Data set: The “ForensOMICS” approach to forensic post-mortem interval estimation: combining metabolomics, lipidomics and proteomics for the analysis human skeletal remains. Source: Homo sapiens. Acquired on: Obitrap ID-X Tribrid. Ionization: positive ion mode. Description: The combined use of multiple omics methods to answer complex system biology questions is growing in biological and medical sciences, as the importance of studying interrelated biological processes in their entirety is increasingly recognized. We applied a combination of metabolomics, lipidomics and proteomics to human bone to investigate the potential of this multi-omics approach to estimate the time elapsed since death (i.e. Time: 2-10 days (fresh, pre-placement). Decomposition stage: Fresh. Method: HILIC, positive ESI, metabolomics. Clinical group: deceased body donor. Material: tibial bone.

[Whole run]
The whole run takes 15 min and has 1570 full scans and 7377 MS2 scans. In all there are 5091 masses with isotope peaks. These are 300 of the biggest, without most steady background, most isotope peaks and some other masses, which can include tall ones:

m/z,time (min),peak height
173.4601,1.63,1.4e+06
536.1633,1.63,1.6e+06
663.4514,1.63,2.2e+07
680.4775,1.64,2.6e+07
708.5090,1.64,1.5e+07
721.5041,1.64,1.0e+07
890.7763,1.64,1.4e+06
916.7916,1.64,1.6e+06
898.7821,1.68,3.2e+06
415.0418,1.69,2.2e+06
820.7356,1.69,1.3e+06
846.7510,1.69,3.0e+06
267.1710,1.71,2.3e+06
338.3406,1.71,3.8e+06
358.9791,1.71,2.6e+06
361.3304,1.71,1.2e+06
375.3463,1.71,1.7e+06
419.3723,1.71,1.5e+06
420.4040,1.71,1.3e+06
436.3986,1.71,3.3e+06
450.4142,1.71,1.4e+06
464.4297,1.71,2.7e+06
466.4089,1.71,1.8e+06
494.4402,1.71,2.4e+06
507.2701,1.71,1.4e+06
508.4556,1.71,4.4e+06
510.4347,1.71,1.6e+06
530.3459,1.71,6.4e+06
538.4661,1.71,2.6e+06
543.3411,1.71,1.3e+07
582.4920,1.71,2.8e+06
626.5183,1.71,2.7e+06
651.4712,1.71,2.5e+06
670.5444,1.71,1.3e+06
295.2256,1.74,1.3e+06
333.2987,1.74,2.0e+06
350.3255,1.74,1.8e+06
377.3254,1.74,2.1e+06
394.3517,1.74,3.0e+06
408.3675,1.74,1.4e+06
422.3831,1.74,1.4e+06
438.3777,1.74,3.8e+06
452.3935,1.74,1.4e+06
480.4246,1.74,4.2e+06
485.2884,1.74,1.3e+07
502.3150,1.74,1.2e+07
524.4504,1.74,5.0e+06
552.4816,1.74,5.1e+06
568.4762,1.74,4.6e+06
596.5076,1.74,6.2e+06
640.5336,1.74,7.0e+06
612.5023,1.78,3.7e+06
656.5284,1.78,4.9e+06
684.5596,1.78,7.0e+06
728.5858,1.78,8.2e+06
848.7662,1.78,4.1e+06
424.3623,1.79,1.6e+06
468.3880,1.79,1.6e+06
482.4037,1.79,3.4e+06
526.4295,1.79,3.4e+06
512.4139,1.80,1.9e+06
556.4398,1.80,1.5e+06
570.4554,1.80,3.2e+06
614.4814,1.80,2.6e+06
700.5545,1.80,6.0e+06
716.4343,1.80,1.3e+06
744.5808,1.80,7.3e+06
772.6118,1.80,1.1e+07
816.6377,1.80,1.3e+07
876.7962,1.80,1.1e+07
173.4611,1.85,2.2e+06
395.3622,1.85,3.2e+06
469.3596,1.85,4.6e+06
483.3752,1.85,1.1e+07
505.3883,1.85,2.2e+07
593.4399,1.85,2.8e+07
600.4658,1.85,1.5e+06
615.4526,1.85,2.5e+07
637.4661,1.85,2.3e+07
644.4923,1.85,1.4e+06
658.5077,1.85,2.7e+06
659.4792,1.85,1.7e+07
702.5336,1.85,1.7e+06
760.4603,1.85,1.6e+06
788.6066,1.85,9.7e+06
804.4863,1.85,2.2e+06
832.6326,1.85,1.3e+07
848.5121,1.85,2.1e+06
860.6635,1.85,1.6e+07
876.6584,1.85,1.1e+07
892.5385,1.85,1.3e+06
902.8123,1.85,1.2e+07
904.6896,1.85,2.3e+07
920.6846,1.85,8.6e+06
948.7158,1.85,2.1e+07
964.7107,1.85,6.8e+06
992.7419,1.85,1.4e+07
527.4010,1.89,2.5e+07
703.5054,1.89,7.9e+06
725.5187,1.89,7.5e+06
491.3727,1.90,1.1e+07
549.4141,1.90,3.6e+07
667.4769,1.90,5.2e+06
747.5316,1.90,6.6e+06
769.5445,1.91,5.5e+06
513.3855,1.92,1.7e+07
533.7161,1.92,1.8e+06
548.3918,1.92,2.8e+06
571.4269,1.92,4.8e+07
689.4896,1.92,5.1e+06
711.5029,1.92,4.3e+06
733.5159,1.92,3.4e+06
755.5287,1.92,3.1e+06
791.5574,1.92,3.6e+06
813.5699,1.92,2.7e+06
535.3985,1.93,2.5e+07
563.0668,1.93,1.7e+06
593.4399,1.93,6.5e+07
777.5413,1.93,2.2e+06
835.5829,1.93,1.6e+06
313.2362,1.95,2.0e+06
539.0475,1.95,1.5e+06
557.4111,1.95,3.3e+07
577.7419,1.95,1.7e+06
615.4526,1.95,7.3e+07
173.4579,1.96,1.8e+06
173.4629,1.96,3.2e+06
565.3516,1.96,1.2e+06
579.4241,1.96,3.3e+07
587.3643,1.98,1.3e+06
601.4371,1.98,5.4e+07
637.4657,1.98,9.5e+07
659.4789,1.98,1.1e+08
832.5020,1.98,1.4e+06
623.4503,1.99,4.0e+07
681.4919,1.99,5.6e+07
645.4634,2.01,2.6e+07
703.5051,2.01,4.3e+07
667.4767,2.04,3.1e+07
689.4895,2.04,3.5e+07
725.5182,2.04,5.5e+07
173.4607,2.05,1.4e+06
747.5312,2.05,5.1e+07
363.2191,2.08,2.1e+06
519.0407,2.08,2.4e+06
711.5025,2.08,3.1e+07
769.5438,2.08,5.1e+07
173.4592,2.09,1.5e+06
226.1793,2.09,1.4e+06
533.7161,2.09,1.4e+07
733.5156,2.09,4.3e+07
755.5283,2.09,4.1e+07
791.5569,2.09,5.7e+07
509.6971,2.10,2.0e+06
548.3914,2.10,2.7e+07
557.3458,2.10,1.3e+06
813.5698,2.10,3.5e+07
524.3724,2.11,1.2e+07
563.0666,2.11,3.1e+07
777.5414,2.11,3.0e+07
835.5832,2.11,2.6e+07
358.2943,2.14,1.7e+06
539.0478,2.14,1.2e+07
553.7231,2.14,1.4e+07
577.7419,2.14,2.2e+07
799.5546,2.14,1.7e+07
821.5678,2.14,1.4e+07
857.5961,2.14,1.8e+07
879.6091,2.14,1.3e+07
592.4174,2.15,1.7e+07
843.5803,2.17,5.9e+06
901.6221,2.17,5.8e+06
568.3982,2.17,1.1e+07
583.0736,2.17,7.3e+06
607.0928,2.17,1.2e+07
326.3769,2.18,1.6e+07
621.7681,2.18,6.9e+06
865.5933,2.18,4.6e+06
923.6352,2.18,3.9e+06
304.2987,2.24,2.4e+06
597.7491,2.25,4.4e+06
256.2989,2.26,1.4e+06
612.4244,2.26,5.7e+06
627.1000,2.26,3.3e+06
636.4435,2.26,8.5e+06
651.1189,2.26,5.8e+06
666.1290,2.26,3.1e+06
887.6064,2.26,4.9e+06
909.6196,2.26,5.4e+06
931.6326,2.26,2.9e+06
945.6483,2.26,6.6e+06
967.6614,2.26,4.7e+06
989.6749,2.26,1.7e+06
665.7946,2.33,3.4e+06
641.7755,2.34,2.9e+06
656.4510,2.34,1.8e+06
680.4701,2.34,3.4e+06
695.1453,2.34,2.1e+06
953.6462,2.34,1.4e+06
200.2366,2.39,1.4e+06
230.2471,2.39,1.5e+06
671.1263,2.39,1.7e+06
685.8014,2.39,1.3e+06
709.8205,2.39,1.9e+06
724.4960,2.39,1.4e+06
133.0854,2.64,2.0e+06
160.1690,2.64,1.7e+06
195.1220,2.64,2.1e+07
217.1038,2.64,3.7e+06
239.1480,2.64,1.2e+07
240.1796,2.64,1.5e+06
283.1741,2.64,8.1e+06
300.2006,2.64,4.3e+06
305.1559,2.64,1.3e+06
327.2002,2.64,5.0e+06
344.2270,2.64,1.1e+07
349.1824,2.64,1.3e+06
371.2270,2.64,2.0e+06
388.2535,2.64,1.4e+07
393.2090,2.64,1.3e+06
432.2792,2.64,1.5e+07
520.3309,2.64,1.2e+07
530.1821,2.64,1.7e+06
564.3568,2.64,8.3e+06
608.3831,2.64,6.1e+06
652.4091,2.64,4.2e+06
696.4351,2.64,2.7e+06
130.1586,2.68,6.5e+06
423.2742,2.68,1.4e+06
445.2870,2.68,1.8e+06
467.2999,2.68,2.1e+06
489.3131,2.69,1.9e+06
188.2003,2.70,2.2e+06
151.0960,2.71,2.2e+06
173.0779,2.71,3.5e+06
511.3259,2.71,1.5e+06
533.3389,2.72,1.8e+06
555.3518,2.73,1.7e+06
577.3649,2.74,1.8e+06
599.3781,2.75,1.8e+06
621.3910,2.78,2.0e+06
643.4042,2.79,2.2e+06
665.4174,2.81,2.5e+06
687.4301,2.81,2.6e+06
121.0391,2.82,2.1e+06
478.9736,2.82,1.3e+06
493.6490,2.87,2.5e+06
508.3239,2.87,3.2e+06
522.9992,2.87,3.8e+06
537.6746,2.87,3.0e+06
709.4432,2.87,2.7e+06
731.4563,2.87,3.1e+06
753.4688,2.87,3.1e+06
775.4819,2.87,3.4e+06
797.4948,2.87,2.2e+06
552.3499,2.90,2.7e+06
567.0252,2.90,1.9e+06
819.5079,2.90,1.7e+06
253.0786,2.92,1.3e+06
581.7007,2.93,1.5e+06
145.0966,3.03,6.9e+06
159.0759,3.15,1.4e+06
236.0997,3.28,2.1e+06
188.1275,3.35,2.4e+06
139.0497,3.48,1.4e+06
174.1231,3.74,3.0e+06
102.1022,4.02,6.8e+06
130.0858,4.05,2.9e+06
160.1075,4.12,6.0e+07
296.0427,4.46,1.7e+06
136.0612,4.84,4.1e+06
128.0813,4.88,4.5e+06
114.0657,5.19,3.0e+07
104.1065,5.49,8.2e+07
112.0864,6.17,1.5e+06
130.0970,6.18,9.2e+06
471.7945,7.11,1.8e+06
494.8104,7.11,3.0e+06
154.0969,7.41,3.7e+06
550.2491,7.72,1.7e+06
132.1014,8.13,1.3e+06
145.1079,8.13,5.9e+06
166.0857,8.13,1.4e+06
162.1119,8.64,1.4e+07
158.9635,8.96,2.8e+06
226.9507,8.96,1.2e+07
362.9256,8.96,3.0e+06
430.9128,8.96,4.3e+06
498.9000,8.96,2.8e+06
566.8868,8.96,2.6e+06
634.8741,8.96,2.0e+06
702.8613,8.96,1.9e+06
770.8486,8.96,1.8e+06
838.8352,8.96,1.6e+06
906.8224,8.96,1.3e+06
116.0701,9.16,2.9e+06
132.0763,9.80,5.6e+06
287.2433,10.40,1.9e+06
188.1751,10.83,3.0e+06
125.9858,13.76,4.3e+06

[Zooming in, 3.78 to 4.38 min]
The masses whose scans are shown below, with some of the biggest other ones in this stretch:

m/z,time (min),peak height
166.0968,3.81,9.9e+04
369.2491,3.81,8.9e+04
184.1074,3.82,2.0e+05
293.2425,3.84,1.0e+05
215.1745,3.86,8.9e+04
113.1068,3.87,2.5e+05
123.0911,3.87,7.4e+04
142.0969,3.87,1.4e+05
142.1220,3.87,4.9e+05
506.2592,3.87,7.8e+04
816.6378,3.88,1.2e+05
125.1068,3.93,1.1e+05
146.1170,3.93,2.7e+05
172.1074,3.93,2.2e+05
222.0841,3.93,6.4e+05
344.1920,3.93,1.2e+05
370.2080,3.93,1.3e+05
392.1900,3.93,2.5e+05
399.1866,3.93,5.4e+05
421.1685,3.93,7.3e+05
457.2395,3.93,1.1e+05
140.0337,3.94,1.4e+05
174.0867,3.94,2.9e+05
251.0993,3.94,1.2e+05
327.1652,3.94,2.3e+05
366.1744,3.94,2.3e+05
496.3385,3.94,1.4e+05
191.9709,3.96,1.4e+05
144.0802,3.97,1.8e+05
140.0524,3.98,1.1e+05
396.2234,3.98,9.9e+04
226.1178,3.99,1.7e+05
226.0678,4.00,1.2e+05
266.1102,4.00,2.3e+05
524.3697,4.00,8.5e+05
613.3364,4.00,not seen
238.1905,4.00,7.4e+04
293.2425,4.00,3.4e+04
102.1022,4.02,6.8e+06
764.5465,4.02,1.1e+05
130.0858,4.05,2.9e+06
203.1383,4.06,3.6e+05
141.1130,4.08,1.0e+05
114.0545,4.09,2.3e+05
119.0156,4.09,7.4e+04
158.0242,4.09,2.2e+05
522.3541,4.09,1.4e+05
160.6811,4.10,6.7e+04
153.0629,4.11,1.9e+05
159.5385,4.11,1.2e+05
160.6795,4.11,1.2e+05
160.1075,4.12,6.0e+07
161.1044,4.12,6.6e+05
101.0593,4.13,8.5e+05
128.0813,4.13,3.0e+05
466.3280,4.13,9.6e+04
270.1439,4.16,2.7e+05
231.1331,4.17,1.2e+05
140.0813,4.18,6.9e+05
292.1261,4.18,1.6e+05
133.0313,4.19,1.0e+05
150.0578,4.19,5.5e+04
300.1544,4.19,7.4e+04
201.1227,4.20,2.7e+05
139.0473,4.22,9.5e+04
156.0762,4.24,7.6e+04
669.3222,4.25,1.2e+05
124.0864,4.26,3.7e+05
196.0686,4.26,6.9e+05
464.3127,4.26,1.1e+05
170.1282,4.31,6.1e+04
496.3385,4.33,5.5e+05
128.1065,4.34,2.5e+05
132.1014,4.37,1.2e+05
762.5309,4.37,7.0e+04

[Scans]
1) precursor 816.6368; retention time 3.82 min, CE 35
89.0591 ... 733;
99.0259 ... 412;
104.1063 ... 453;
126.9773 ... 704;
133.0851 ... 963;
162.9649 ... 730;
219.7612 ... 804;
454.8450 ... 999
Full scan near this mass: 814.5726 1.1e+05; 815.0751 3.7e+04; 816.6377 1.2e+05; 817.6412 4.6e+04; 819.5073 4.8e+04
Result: Tentative composition C42H90NO13+. Much of the strong signal is not assigned to this ion.

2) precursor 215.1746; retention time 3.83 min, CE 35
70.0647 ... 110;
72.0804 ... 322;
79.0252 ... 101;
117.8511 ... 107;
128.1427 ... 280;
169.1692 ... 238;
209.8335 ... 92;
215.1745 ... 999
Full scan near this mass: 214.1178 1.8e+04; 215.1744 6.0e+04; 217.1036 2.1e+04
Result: Likely formula C11H22N2O2 ([M+H]+, ion C11H23N2O2+).
Fragment ions:
70.0647 C4H8N+
72.0804 C4H10N+
128.1427 C8H18N+ (loss of C3H5NO2)
169.1692 C10H21N2+ (loss of CH2O2)
215.1745 C11H23N2O2+ precursor

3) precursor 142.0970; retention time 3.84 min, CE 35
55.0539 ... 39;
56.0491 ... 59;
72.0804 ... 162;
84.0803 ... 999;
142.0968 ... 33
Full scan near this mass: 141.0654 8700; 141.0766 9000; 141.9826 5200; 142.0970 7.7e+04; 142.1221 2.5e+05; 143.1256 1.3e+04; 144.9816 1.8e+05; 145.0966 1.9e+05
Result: Likely formula C6H11N3O ([M+H]+, ion C6H12N3O+). The spectrum may be mixed.
Fragment ions:
56.0491 C3H6N+ (loss of C3H6N2O)
72.0804 C4H10N+ (loss of C2H2N2O)
84.0803 C5H10N+ (loss of CH2N2O)
142.0968 C6H12N3O+ precursor
Ranked candidates for C6H11N3O [M+H]+:
4% 2-amino-4-propan-2-yl-1,4-dihydroimidazol-5-one, CC(C)C1N=C(N)NC1=O
3% 2-amino-4-propyl-1,4-dihydroimidazol-5-one, CCCC1N=C(N)NC1=O
3% 4-amino-5-ethyl-5-methyl-1H-imidazol-2-one, CCC1(C)NC(=O)N=C1N
3% 2-amino-4-ethyl-4-methyl-1H-imidazol-5-one, CCC1(C)N=C(N)NC1=O
87% not listed

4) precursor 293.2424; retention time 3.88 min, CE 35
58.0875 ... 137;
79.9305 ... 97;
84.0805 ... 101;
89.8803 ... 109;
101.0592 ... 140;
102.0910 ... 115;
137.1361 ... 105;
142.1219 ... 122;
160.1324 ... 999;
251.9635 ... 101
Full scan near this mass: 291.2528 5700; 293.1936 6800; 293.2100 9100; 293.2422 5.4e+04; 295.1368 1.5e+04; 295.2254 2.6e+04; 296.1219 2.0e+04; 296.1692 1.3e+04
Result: [M+H]+ of C14H32N2O4, probably Edetol, CC(O)CN(CCN(CC(C)O)CC(C)O)CC(C)O. Likely class: Organonitrogen compounds.
Fragment ions:
84.0805 C5H10N+
101.0592 C5H9O2+
102.0910 C5H12NO+
142.1219 C8H16NO+
160.1324 C8H18NO2+
Ranked candidates for C14H32N2O4 [M+H]+:
90% Edetol, CC(O)CN(CCN(CC(C)O)CC(C)O)CC(C)O
10% not listed

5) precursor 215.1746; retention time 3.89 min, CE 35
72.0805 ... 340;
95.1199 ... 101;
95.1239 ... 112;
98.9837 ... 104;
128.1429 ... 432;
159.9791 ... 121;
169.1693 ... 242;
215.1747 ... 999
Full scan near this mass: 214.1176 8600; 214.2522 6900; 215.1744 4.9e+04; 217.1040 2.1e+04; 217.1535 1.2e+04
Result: Likely formula C11H22N2O2 ([M+H]+, ion C11H23N2O2+).
Fragment ions:
72.0805 C4H10N+
128.1429 C8H18N+ (loss of C3H5NO2)
169.1693 C10H21N2+ (loss of CH2O2)
215.1747 C11H23N2O2+ precursor
Ranked candidates for C11H22N2O2 [M+H]+:
18% CCCCN(CCCC)N=C(C)C(=O)O (in silico)
5% 2-[(dibutylamino)methylideneamino]acetic acid, CCCCN(C=NCC(=O)O)CCCC
5% 2-(octylhydrazinylidene)propanoic acid, CCCCCCCCNN=C(C)C(=O)O
4% 2-(2-ethylhexylhydrazinylidene)propanoic acid, CCCCC(CC)CNN=C(C)C(=O)O
68% not listed

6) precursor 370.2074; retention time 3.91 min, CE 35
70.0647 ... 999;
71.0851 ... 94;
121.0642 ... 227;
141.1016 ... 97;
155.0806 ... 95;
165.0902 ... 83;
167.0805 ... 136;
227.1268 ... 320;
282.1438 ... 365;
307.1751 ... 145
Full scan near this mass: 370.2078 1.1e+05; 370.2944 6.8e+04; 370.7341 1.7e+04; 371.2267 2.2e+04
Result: Formula: undetermined. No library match.

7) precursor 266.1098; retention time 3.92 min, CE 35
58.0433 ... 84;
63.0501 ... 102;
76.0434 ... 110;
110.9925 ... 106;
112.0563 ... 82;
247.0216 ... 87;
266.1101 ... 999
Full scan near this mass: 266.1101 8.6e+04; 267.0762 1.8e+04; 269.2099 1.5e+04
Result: Composition C10H17N3NaO4+; not identified further. This ion alone may not settle the call.

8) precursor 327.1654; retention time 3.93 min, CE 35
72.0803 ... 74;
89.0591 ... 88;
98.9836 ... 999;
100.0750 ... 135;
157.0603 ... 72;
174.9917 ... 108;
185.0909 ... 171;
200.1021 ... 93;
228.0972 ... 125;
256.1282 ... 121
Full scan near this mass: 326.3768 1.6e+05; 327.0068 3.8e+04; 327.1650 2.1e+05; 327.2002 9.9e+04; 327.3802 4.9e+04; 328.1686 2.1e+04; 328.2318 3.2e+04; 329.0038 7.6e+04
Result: Tentative composition C14H23N4O5+. This ion alone may not settle the call.

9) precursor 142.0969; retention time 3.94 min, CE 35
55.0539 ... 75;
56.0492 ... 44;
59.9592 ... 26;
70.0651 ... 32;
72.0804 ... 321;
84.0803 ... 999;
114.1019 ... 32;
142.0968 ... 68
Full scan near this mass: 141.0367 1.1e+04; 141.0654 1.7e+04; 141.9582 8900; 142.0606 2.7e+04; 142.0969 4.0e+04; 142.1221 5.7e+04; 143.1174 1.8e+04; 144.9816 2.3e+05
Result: Likely formula C6H11N3O ([M+H]+, ion C6H12N3O+). The spectrum may be mixed.
Fragment ions:
55.0539 C4H7+ (loss of C2H5N3O)
56.0492 C3H6N+ (loss of C3H6N2O)
72.0804 C4H10N+ (loss of C2H2N2O)
84.0803 C5H10N+ (loss of CH2N2O)
142.0968 C6H12N3O+ precursor
Ranked candidates for C6H11N3O [M+H]+:
4% 2-amino-4-propan-2-yl-1,4-dihydroimidazol-5-one, CC(C)C1N=C(N)NC1=O
3% 2-amino-4-propyl-1,4-dihydroimidazol-5-one, CCCC1N=C(N)NC1=O
3% 4-amino-5-ethyl-5-methyl-1H-imidazol-2-one, CCC1(C)NC(=O)N=C1N
3% 2-amino-4-ethyl-4-methyl-1H-imidazol-5-one, CCC1(C)N=C(N)NC1=O
87% not listed

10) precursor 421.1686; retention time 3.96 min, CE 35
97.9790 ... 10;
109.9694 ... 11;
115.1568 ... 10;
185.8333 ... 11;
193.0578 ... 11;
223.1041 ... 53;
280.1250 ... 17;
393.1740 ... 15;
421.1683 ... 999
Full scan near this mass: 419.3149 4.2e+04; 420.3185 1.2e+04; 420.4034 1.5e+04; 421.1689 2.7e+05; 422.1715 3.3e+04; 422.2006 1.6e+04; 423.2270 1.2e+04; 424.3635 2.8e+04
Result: Likely formula C17H26N4O7 ([M+Na]+, ion C17H26N4NaO7+). This ion alone may not settle the call.
Fragment ions:
193.0578 C7H10N2NaO3+
223.1041 C9H16N2NaO3+
280.1250 C11H19N3NaO4+
421.1683 C17H26N4NaO7+ precursor

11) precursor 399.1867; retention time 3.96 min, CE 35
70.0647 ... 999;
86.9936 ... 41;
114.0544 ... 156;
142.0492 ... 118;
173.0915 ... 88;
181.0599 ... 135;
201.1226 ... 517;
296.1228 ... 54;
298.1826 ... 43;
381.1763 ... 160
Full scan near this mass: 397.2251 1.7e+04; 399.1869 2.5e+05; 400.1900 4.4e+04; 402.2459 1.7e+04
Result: Comes out with scan 10, and together they fit one molecule, C17H26N4O7, as [M+Na]+ there and [M+H]+ here. That would make the ion C17H27N4O7+.
Fragment ions:
70.0647 C4H8N+
114.0544 C5H8NO2+
142.0492 C6H8NO3+
173.0915 C7H13N2O3+
181.0599 C8H9N2O3+
201.1226 C9H17N2O3+
296.1228 C13H18N3O5+
381.1763 C17H25N4O6+ (loss of H2O)

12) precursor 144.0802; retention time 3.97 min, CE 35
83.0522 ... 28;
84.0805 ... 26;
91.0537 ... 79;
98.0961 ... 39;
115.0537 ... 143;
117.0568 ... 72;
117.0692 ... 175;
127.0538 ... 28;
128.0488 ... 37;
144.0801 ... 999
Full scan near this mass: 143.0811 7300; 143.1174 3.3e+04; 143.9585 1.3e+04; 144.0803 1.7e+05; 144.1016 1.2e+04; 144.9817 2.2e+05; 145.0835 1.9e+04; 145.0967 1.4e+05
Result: Composition C10H10N+; not identified further.
Fragment ions:
91.0537 C7H7+ (loss of C3H3N)
115.0537 C9H7+ (loss of CH3N)
117.0568 C8H7N+•
117.0692 C9H9+ (loss of HCN)
127.0538 C10H7+ (loss of NH3)
128.0488 C9H6N+ (loss of CH4)
144.0801 C10H10N+ precursor

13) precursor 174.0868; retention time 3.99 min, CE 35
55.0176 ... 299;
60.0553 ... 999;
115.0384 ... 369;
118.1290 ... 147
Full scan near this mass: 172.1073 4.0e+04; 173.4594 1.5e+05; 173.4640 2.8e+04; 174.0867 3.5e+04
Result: Likely formula C6H11N3O3 ([M+H]+, ion C6H12N3O3+). The spectrum may be mixed.
Fragment ions:
55.0176 C3H3O+
115.0384 C5H7O3+ (loss of CH5N3)
Ranked candidates for C6H11N3O3 [M+H]+:
47% 2-oxoarginine, N=C(N)NCCCC(=O)C(=O)O
6% 5-(hydrazinylmethylideneamino)-2-oxopentanoic acid, NN=CNCCCC(=O)C(=O)O
47% not listed

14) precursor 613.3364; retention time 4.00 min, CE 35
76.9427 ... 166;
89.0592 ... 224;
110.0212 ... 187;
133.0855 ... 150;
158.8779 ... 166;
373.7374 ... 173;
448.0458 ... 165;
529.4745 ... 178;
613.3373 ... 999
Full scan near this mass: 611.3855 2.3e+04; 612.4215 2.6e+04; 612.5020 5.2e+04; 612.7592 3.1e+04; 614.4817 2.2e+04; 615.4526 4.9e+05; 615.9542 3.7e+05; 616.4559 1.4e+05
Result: Tentative composition C26H54NaO14+. A better scan would help confirm this.

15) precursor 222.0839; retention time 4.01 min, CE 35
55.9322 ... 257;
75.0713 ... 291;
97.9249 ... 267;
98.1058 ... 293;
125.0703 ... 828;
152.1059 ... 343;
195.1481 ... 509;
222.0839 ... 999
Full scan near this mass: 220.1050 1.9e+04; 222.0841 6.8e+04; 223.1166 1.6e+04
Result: Composition C8H13N3NaO3+; not identified further. This ion alone may not settle the call. Much of the strong signal is not assigned to this ion.

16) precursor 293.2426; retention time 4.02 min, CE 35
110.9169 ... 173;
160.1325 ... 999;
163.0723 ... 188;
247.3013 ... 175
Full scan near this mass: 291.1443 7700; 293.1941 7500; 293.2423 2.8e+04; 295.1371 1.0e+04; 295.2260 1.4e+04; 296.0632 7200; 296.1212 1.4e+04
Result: [M+H]+ of C14H32N2O4, probably Edetol, CC(O)CN(CCN(CC(C)O)CC(C)O)CC(C)O. Likely class: Organonitrogen compounds.
Fragment ions:
160.1325 C8H18NO2+
Ranked candidates for C14H32N2O4 [M+H]+:
71% Edetol, CC(O)CN(CCN(CC(C)O)CC(C)O)CC(C)O
14% OCCCN(CCCO)CCN(CCCO)CCCO
15% not listed

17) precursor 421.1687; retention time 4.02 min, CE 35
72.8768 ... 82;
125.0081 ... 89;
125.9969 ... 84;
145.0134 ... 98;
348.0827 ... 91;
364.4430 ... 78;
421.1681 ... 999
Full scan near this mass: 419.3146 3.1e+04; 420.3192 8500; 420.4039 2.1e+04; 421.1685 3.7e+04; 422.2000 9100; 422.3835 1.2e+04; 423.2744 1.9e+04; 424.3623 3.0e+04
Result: Tentative composition C17H26N4NaO7+. This ion alone may not settle the call.

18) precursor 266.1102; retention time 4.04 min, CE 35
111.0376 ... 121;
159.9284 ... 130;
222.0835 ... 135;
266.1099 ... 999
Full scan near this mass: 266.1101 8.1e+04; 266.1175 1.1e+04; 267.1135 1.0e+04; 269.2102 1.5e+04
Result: Tentative composition C10H17N3NaO4+. This ion alone may not settle the call.

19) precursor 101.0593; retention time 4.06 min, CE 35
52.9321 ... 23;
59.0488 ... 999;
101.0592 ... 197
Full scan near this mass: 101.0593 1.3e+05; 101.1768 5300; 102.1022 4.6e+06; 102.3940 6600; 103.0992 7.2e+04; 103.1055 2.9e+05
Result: Composition C5H9O2+; not identified further. May be an in-source fragment.
Fragment ions:
59.0488 C3H7O+ (loss of C2H2O)
101.0592 C5H9O2+ precursor

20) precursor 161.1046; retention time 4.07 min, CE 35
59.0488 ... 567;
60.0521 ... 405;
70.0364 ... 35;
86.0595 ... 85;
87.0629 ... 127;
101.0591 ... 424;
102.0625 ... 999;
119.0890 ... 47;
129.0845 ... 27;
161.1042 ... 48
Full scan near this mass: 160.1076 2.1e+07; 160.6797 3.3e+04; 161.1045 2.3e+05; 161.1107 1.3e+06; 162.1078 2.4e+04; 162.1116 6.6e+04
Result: Formula: undetermined. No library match. The spectrum may be mixed.

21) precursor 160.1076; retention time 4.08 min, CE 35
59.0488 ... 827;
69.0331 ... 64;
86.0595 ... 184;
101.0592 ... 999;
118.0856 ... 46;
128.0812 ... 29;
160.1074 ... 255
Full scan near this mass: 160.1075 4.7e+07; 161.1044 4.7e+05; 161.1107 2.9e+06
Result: Likely formula C6H13N3O2 ([M+H]+, ion C6H14N3O2+).
Fragment ions:
59.0488 C3H7O+
69.0331 C4H5O+ (loss of C2H9N3O)
86.0595 C4H8NO+ (loss of C2H6N2O)
101.0592 C5H9O2+ (loss of CH5N3)
118.0856 C5H12NO2+ (loss of CH2N2)
160.1074 C6H14N3O2+ precursor
Ranked candidates for C6H13N3O2 [M+H]+:
49% Guanidinobutyric acid methyl ester, COC(=O)CCCNC(=N)N
51% not listed

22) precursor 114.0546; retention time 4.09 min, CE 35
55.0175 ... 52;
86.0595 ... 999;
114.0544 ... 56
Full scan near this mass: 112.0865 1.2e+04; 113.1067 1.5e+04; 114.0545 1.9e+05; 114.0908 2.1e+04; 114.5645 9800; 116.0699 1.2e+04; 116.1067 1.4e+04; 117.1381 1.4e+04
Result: Composition C5H8NO2+; not identified further.
Fragment ions:
55.0175 C3H3O+ (loss of C2H5NO)
86.0595 C4H8NO+ (loss of CO)
114.0544 C5H8NO2+ precursor

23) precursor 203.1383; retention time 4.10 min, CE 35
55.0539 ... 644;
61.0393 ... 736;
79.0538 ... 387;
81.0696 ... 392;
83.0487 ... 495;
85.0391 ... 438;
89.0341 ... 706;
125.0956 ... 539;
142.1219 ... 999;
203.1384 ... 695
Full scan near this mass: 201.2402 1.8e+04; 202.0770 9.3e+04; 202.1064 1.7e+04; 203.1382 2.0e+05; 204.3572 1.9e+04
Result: Likely formula C9H18N2O3 ([M+H]+, ion C9H19N2O3+).
Fragment ions:
55.0539 C4H7+
79.0538 C6H7+
81.0696 C6H9+
83.0487 C5H7O+
85.0391 C3H5N2O+
89.0341 C2H5N2O2+
125.0956 C8H13O+ (loss of CH6N2O2)
142.1219 C8H16NO+ (loss of CH3NO2)
203.1384 C9H19N2O3+ precursor

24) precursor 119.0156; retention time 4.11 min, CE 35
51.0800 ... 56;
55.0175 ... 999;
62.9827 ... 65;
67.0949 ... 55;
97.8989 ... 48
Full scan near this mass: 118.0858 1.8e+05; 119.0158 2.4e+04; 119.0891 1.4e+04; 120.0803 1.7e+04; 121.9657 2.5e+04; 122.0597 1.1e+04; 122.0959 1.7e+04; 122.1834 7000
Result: Composition C4H7O2S+; not identified further.
Fragment ions:
55.0175 C3H3O+ (loss of CH4OS)

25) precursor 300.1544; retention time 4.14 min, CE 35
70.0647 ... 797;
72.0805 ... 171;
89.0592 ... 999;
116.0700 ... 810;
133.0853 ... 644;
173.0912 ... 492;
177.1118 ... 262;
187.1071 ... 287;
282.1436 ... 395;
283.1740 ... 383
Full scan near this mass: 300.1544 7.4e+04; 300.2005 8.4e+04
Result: Likely formula C13H21N3O5 ([M+H]+, ion C13H22N3O5+).
Fragment ions:
70.0647 C4H8N+
72.0805 C4H10N+
89.0592 C4H9O2+
116.0700 C5H10NO2+
133.0853 C6H13O3+
173.0912 C7H13N2O3+
177.1118 C8H17O4+
187.1071 C8H15N2O3+
282.1436 C13H20N3O4+ (loss of H2O)
Ranked candidates for C13H21N3O5 [M+H]+:
17% CC(C)C(NC=O)C(=O)NCC(=O)N1CCCC1C(=O)O (in silico)
83% not listed

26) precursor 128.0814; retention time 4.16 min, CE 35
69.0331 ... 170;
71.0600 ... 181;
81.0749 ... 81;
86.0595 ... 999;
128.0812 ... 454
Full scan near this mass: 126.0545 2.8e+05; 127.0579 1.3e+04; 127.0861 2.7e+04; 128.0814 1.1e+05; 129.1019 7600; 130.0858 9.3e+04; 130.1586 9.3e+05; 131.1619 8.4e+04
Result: Likely formula C5H9N3O ([M+H]+, ion C5H10N3O+).
Fragment ions:
69.0331 C4H5O+ (loss of CH5N3)
71.0600 C3H7N2+ (loss of C2H3NO)
86.0595 C4H8NO+ (loss of CH2N2)
128.0812 C5H10N3O+ precursor

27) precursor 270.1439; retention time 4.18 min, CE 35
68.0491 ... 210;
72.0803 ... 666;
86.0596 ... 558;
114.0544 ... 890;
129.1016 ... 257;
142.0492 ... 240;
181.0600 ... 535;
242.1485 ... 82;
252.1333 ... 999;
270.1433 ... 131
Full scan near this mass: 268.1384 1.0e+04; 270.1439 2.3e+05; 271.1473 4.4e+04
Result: Likely formula C12H19N3O4 ([M+H]+, ion C12H20N3O4+).
Fragment ions:
68.0491 C4H6N+
72.0803 C4H10N+
86.0596 C4H8NO+
114.0544 C5H8NO2+
129.1016 C6H13N2O+
142.0492 C6H8NO3+
181.0600 C8H9N2O3+ (loss of C4H11NO)
242.1485 C11H20N3O3+ (loss of CO)
252.1333 C12H18N3O3+ (loss of H2O)
270.1433 C12H20N3O4+ precursor

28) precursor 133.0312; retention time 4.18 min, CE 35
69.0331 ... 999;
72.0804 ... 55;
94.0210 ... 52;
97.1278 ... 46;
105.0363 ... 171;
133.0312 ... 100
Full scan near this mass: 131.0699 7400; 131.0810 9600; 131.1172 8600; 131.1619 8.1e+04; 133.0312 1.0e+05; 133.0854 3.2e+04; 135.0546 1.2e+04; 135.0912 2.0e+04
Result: Composition C5H9O2S+; not identified further.
Fragment ions:
69.0331 C4H5O+ (loss of CH4OS)
105.0363 C4H9OS+ (loss of CO)
133.0312 C5H9O2S+ precursor

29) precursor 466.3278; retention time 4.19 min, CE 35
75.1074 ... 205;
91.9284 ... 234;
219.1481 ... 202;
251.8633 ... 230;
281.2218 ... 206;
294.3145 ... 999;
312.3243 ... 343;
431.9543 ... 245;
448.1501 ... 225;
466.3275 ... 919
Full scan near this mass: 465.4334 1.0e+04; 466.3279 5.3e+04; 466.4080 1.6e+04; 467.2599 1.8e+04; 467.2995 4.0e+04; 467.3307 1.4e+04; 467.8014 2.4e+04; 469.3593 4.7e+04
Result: Likely formula C23H48NO6P ([M+H]+, ion C23H49NO6P+). A better scan would help confirm this.
Fragment ions:
281.2218 C14H34O3P+
294.3145 C20H40N+
312.3243 C20H42NO+
466.3275 C23H49NO6P+ precursor

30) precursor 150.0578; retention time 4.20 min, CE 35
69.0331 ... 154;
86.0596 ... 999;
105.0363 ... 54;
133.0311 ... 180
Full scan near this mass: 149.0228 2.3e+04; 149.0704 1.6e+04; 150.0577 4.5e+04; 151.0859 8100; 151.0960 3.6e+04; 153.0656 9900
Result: Likely formula C5H11NO2S ([M+H]+, ion C5H12NO2S+).
Fragment ions:
69.0331 C4H5O+
86.0596 C4H8NO+ (loss of CH4OS)
105.0363 C4H9OS+ (loss of CH3NO)
133.0311 C5H9O2S+ (loss of NH3)
Ranked candidates for C5H11NO2S [M+H]+:
11% 4-methylsulfinylbutanamide, CS(=O)CCCC(N)=O
89% not listed

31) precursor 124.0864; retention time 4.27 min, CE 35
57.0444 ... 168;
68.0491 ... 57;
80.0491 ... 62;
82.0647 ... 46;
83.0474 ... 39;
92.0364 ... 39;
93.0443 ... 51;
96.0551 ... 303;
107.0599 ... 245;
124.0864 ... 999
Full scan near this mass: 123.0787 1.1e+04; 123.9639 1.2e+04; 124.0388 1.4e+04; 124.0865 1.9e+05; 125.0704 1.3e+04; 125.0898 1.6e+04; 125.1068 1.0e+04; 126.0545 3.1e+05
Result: Composition C6H10N3+; not identified further.
Fragment ions:
57.0444 C2H5N2+ (loss of C4H5N)
68.0491 C4H6N+ (loss of C2H4N2)
80.0491 C5H6N+ (loss of CH4N2)
82.0647 C5H8N+ (loss of CH2N2)
92.0364 C5H4N2+•
93.0443 C5H5N2+ (loss of CH5N)
96.0551 C4H6N3+ (loss of C2H4)
107.0599 C6H7N2+ (loss of NH3)
124.0864 C6H10N3+ precursor

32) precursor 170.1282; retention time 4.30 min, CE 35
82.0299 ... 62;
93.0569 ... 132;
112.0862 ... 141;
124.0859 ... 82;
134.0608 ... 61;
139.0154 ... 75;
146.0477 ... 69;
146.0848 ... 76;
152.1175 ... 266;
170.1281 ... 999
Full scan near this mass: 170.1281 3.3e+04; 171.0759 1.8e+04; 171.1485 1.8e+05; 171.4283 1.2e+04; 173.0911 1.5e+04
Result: Likely formula C8H15N3O ([M+H]+, ion C8H16N3O+).
Fragment ions:
93.0569 C6H7N+•
112.0862 C5H10N3+ (loss of C3H6O)
124.0859 C6H10N3+ (loss of C2H6O)
152.1175 C8H14N3+ (loss of H2O)
170.1281 C8H16N3O+ precursor

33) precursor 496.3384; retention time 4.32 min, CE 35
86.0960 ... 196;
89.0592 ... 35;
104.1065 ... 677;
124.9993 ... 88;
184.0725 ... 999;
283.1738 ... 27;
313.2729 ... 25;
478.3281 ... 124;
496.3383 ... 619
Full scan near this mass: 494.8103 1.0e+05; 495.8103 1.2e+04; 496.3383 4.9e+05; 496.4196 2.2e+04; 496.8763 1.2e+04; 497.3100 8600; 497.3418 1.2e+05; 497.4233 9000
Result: Lipid: LPC 16:0 (C24H50NO7P, [M+H]+).
Fragment ions:
86.0960 C5H12N+
104.1065 C5H14NO+
124.9993 C2H6O4P+
184.0725 C5H15NO4P+
478.3281 C24H49NO6P+ (loss of H2O)
496.3383 C24H51NO7P+ precursor

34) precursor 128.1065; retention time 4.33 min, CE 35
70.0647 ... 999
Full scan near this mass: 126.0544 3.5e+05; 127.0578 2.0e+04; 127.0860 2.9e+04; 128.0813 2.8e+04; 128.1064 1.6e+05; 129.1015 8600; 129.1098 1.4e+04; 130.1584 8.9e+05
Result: Likely formula C7H13NO ([M+H]+, ion C7H14NO+).
Fragment ions:
70.0647 C4H8N+ (loss of C3H6O)
Ranked candidates for C7H13NO [M+H]+:
20% 1-[(2R)-Pyrrolidin-2-yl]propan-2-one, CC(=O)CC1CCCN1
80% not listed

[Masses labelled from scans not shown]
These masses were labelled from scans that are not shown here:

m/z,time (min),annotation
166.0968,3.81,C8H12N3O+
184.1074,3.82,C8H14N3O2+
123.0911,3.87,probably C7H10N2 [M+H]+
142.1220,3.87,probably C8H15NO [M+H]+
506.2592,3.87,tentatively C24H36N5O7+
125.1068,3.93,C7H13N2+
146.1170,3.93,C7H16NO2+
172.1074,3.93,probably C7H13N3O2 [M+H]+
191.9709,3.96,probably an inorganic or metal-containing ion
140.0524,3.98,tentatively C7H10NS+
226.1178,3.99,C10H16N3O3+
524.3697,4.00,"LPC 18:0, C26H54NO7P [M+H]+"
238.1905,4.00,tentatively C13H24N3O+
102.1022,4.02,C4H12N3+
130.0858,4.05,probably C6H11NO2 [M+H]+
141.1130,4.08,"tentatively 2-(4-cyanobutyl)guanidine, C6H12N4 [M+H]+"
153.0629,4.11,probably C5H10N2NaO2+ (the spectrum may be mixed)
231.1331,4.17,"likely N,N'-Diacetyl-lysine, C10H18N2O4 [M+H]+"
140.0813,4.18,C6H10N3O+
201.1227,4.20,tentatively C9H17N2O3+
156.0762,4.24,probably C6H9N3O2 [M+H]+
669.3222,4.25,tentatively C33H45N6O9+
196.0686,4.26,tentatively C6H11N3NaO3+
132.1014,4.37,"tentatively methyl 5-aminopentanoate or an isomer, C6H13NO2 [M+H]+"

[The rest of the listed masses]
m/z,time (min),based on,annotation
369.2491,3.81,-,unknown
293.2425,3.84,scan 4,"likely Edetol, C14H32N2O4 [M+H]+, usually a lab contaminant"
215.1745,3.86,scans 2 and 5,probably C11H22N2O2 [M+H]+
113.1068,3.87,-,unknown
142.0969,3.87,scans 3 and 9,probably C6H11N3O [M+H]+ (the spectrum may be mixed)
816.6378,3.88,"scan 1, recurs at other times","tentatively C42H90NO13+ (the spectrum may be mixed) (perhaps background, or a peak's tail)"
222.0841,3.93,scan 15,probably C8H13N3NaO3+ (the spectrum may be mixed)
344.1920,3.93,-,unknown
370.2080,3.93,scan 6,unknown
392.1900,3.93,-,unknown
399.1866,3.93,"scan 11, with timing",probably [M+H]+ of the molecule that gives 421.1685 (C17H26N4O7)
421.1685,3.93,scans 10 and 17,probably C17H26N4O7 [M+Na]+
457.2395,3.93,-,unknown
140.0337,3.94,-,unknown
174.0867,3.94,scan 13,probably C6H11N3O3 [M+H]+ (the spectrum may be mixed)
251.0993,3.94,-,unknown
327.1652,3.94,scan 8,tentatively C14H23N4O5+
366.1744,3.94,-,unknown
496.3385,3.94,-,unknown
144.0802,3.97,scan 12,C10H10N+
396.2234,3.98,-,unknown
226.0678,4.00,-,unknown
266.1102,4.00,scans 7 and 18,probably C10H17N3NaO4+
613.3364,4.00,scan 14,"tentatively C26H54NaO14+ (not in the survey scan, so doubtful)"
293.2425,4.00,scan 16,"likely Edetol, C14H32N2O4 [M+H]+, usually a lab contaminant"
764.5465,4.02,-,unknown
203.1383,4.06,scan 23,probably C9H18N2O3 [M+H]+
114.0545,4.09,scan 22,C5H8NO2+
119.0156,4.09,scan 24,C4H7O2S+
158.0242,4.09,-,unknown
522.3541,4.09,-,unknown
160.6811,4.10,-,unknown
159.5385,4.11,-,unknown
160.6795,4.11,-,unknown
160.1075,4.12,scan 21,probably C6H13N3O2 [M+H]+
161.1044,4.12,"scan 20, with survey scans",probably an isotope peak of 160.1075
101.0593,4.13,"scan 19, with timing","C5H9O2+, probably an in-source fragment of the molecule that gives 160.1075 (C6H13N3O2)"
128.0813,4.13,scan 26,probably C5H9N3O [M+H]+
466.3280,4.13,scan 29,probably C23H48NO6P [M+H]+
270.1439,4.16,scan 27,probably C12H19N3O4 [M+H]+
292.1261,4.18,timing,probably [M+Na]+ of the molecule that gives 270.1439 (C12H19N3O4)
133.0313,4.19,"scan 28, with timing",probably [M+H-NH3]+ of the molecule that gives 150.0578 (C5H11NO2S)
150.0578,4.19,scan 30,probably C5H11NO2S [M+H]+
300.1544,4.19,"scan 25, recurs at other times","probably C13H21N3O5 [M+H]+ (perhaps background, or a peak's tail)"
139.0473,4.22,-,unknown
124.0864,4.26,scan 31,C6H10N3+
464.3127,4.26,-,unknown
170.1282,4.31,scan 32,probably C8H15N3O [M+H]+
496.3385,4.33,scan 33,"LPC 16:0, C24H50NO7P [M+H]+"
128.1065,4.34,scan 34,probably C7H13NO [M+H]+
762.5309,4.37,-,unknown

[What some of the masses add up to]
- At 3.93 min, 2 masses probably come from one molecule, C17H26N4O7: 421.1685 [M+Na]+ and 399.1866 [M+H]+.
- At 4.12 min, 2 masses probably come from one molecule, C6H13N3O2: 160.1075 [M+H]+ and 101.0593 fragment.
- At 4.16 min, 2 masses probably come from one molecule, C12H19N3O4: 270.1439 [M+H]+ and 292.1261 [M+Na]+.
- At 4.19 min, 2 masses probably come from one molecule, C5H11NO2S: 150.0578 [M+H]+ and 133.0313 [M+H-NH3]+.